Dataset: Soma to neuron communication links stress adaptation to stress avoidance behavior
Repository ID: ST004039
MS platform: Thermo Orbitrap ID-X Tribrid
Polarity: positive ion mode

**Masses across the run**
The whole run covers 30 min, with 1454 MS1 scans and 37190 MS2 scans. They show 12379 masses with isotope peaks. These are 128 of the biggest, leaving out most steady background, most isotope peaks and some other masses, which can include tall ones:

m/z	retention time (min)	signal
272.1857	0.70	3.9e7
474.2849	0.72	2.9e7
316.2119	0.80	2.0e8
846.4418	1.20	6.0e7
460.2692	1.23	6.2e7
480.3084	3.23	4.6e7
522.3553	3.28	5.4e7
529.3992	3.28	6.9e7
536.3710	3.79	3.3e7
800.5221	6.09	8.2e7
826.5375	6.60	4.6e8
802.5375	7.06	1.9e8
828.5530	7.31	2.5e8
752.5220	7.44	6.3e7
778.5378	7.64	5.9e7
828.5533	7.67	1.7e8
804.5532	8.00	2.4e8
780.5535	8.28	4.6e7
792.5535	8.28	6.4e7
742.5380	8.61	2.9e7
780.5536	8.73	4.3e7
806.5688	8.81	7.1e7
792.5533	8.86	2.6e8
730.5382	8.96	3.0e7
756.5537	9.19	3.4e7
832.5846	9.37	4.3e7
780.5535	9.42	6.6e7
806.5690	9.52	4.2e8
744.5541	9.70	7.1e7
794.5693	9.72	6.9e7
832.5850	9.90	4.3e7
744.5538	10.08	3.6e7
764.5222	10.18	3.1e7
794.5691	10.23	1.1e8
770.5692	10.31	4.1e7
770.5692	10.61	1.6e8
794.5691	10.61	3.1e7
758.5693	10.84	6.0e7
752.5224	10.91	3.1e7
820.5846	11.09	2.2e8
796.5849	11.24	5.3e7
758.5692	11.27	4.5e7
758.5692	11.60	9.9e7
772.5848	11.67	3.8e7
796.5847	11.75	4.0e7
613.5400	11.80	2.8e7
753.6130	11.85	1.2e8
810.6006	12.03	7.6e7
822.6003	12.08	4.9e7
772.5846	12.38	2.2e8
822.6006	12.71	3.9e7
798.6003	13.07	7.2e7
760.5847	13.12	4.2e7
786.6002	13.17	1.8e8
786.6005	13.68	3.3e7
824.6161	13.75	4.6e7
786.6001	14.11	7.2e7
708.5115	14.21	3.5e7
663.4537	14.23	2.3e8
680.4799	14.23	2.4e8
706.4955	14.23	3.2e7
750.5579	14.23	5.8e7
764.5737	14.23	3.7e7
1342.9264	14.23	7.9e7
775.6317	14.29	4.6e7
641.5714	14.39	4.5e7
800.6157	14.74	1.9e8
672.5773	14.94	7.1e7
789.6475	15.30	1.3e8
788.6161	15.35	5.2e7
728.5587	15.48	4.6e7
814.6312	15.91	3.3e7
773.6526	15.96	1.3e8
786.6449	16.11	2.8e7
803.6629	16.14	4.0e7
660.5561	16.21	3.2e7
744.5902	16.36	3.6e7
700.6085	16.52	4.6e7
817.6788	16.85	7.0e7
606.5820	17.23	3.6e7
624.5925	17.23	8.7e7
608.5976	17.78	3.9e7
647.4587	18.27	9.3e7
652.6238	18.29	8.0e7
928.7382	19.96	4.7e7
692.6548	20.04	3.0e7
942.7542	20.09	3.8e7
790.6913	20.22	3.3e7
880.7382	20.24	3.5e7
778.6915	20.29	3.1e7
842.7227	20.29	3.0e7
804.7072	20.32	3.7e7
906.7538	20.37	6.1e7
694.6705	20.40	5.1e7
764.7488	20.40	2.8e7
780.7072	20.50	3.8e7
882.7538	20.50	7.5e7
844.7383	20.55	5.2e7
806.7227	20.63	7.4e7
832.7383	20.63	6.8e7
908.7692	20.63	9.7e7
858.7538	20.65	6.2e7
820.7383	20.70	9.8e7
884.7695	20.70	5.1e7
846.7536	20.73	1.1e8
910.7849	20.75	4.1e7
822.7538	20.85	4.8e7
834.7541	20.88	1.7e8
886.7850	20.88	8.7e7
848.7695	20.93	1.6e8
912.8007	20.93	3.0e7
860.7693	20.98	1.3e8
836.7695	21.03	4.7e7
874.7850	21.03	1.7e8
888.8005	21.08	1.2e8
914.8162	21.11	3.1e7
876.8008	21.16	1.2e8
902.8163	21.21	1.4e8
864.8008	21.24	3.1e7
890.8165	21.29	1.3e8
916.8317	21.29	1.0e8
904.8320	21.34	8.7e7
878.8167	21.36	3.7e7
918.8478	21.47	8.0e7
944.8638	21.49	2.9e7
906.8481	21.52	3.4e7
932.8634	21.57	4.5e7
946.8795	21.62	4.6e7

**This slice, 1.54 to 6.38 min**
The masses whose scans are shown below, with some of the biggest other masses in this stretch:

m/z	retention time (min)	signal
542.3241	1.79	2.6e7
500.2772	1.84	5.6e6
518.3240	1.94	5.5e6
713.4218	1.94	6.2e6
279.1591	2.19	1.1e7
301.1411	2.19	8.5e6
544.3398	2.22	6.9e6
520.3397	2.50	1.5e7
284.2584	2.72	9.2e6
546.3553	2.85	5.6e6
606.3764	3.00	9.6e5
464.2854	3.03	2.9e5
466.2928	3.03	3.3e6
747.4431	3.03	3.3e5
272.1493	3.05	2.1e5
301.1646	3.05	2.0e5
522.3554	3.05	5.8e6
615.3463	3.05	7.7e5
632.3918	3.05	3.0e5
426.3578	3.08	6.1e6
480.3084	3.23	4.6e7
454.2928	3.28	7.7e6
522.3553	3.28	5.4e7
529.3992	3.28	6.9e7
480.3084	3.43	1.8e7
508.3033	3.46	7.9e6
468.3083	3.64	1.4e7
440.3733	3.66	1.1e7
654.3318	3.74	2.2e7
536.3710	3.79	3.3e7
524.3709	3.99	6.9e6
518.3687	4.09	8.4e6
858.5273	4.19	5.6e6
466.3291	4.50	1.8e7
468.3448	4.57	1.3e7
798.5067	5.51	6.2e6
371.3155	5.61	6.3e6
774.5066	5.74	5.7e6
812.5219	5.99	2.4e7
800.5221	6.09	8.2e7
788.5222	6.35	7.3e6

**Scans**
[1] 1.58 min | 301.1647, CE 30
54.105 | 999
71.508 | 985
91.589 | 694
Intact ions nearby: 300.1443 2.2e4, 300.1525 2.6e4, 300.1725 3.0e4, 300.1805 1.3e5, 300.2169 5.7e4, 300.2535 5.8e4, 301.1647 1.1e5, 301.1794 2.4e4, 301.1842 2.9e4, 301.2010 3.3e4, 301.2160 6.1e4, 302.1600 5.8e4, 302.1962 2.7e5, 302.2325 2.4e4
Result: Tentative composition C15H25O6+. This scan alone may not settle the call. Some main peaks are unassigned, so the spectrum may be mixed. The spectrum may be mixed.

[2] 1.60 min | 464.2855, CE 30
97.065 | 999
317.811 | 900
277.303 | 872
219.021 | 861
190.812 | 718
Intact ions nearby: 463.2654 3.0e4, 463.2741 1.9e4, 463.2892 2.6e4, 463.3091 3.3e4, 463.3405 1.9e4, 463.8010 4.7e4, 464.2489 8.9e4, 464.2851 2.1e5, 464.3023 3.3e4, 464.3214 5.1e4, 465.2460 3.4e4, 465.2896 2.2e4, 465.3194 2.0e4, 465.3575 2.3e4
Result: Tentative composition C22H42NO9+. Another ion of the same compound would help confirm this. Some main peaks are unassigned, so the spectrum may be mixed. The spectrum may be mixed.

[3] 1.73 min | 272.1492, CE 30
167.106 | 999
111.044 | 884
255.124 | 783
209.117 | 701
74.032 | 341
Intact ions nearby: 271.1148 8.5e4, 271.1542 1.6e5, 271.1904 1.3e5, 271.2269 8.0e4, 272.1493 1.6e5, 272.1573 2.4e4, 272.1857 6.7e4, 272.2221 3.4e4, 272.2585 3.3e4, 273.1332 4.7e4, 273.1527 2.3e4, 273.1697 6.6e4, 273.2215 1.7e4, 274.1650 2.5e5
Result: Tentative composition C13H22NO5+. Confidence 0.83.
Fragment ions:
  111.044: C6H7O2+
  167.106: C10H15O2+
  209.117: C12H17O3+ loss of CH5NO2

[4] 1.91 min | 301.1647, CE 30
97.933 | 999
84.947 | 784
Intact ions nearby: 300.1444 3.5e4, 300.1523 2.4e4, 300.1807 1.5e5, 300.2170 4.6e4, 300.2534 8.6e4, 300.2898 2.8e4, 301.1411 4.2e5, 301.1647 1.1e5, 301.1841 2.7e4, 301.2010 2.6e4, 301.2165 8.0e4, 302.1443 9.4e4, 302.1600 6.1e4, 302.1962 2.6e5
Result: Tentative composition C15H25O6+. This scan alone may not settle the call. The spectrum may be mixed.

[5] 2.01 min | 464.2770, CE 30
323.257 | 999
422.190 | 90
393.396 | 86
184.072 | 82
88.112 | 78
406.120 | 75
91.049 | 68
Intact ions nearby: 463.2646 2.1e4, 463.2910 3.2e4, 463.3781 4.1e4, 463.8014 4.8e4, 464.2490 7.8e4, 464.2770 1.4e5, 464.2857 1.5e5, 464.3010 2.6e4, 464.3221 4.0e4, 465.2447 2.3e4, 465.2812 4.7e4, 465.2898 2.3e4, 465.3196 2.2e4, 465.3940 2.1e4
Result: Tentative composition C22H43NO7P+. Confidence 0.59. The spectrum may be mixed.
Fragment ions:
  88.112: C5H14N+
  184.072: C5H15NO4P+
  323.257: C20H35O3+

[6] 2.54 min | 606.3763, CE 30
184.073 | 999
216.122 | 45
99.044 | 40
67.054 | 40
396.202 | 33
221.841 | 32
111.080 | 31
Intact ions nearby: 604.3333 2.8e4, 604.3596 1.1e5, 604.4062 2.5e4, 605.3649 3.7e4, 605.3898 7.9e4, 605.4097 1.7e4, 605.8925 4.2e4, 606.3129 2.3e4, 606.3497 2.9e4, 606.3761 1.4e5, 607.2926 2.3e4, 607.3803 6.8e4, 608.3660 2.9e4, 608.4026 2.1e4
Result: A weak lead: PC 22:2;O, C30H56NO9P, [M+H]+. Confidence 0.55.
Fragment ions:
  184.073: C5H15NO4P+
  216.122: C10H18NO4+

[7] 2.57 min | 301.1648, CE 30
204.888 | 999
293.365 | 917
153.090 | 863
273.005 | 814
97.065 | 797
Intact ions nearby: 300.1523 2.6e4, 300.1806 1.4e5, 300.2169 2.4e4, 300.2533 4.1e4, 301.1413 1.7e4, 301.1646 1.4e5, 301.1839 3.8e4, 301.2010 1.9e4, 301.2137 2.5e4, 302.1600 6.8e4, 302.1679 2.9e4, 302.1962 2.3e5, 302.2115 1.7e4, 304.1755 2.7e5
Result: Tentative composition C15H25O6+. Another ion of the same compound would help confirm this. Some main peaks are unassigned, so the spectrum may be mixed.

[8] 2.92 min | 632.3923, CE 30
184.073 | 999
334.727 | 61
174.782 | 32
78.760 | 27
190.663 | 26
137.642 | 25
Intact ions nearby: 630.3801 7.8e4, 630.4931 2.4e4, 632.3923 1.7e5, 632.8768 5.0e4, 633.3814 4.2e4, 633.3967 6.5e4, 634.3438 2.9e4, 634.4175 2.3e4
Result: The ion is C32H59NO9P+. Confidence 0.91. Class: Glycerophospholipids. This scan alone may not settle the call.
Fragment ions:
  184.073: C5H15NO4P+

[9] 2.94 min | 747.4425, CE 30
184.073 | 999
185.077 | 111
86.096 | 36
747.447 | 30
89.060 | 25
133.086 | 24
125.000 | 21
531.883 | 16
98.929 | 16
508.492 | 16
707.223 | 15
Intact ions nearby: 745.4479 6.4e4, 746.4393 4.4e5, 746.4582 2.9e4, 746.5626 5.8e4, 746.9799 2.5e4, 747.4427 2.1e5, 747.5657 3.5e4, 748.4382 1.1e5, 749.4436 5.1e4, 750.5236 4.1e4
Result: Tentative formulas, best first: C40H63N2O11+, score 0.21.

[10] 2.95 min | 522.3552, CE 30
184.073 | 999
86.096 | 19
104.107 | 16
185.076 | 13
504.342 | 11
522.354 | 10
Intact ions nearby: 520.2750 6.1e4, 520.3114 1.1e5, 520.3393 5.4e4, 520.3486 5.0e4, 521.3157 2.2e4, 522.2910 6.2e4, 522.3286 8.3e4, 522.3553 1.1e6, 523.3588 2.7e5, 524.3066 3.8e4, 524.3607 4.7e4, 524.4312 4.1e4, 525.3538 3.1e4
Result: The ion is C26H53NO7P+. Confidence 1.00. Class: Glycerophospholipids.
Fragment ions:
  184.073: C5H15NO4P+
  522.354: precursor

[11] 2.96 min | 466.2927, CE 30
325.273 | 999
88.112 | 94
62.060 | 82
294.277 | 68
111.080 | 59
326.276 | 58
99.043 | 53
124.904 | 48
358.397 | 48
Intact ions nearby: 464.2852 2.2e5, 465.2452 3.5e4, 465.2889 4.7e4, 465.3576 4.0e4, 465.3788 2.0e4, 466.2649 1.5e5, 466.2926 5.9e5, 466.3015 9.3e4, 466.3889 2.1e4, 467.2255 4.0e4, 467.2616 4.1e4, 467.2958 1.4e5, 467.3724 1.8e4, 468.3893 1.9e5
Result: [M+H]+ of LPE 17:1, C22H44NO7P (rule-based lipid annotation).
Fragment ions:
  62.060: C2H8NO+
  88.112: C5H14N+
  99.043: C5H7O2+
  111.080: C7H11O+
  325.273: C20H37O3+

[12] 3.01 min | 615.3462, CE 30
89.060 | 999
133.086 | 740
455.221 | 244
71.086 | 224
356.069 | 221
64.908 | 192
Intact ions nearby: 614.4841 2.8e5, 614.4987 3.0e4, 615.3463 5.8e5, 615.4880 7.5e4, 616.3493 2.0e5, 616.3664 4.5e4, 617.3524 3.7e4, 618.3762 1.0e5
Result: By mass alone: 133.086 C6H13O3+, 89.060 C4H9O2+, 71.086 C5H11+.

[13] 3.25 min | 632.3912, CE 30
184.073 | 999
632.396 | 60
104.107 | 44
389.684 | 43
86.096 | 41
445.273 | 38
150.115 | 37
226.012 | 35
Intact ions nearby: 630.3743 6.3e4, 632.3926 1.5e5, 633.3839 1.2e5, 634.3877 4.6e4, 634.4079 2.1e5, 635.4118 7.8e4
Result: Likely the lipid PS 26:1 (C32H60NO10P, [M+H-H2O]+). Confidence 0.72.
Fragment ions:
  86.096: C5H12N+
  104.107: C5H14NO+
  184.073: C5H15NO4P+
  632.396: precursor

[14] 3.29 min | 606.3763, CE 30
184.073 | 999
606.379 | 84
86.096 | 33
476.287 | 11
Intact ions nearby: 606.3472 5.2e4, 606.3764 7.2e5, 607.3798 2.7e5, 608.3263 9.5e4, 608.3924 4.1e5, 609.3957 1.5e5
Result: Tentative composition C30H57NO9P+. Confidence 0.72. Class: Glycerophospholipids.
Fragment ions:
  184.073: C5H15NO4P+
  606.379: precursor

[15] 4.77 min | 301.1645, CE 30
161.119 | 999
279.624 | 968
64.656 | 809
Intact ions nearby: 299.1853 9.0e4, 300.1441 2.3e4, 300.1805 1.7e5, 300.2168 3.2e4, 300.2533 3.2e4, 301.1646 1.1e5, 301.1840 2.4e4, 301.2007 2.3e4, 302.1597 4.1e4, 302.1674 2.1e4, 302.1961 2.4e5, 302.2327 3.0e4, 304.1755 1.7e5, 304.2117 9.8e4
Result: Tentative composition C15H25O6+. Another ion of the same compound would help confirm this. Some main peaks are unassigned, so the spectrum may be mixed.

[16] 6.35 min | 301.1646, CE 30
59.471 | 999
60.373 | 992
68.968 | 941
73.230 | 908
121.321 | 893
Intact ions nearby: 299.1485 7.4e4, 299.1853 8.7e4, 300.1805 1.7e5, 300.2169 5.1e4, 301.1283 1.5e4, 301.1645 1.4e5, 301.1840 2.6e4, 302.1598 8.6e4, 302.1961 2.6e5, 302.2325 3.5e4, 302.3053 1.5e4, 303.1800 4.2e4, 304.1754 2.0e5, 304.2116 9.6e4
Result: Tentative composition C15H25O6+. Another ion of the same compound would help confirm this. Some main peaks are unassigned, so the spectrum may be mixed.

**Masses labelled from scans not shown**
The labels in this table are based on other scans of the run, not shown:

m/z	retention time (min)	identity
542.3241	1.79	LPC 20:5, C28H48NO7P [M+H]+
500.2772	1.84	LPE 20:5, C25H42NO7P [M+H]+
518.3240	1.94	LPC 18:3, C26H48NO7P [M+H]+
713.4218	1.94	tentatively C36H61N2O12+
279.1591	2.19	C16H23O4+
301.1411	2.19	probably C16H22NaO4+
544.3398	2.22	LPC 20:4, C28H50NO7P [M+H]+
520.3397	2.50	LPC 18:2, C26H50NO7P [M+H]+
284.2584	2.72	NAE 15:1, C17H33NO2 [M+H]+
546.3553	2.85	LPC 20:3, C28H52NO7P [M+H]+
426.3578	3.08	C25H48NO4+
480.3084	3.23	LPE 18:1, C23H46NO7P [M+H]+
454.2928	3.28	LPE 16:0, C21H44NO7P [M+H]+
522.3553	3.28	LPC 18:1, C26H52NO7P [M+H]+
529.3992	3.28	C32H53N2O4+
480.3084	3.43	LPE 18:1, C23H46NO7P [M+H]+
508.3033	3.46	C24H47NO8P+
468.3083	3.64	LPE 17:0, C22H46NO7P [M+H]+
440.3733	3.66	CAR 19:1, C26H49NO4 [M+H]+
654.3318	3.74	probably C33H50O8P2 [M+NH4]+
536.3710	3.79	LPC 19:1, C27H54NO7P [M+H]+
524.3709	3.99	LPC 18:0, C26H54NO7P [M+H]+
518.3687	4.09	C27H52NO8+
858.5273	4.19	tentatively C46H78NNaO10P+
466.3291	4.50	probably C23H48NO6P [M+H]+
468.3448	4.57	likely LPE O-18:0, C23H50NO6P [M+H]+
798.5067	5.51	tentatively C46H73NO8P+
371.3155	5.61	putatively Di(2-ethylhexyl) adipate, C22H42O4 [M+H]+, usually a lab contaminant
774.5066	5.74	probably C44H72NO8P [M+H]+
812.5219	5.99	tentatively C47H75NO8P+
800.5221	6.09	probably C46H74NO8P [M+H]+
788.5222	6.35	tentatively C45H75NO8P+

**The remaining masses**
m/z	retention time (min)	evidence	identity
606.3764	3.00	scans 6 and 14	tentatively PC 22:2;O, C30H56NO9P [M+H]+
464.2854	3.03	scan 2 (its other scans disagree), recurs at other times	tentatively C22H42NO9+ (the spectrum may be mixed) (perhaps background, or a peak's tail)
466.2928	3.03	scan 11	LPE 17:1, C22H44NO7P [M+H]+
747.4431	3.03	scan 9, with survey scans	probably an isotope peak of 746.4395
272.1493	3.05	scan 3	tentatively C13H22NO5+
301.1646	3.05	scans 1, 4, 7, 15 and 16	tentatively C15H25O6+ (the spectrum may be mixed)
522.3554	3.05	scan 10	C26H53NO7P+
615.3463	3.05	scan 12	no label
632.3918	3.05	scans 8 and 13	likely PS 26:1, C32H60NO10P [M+H-H2O]+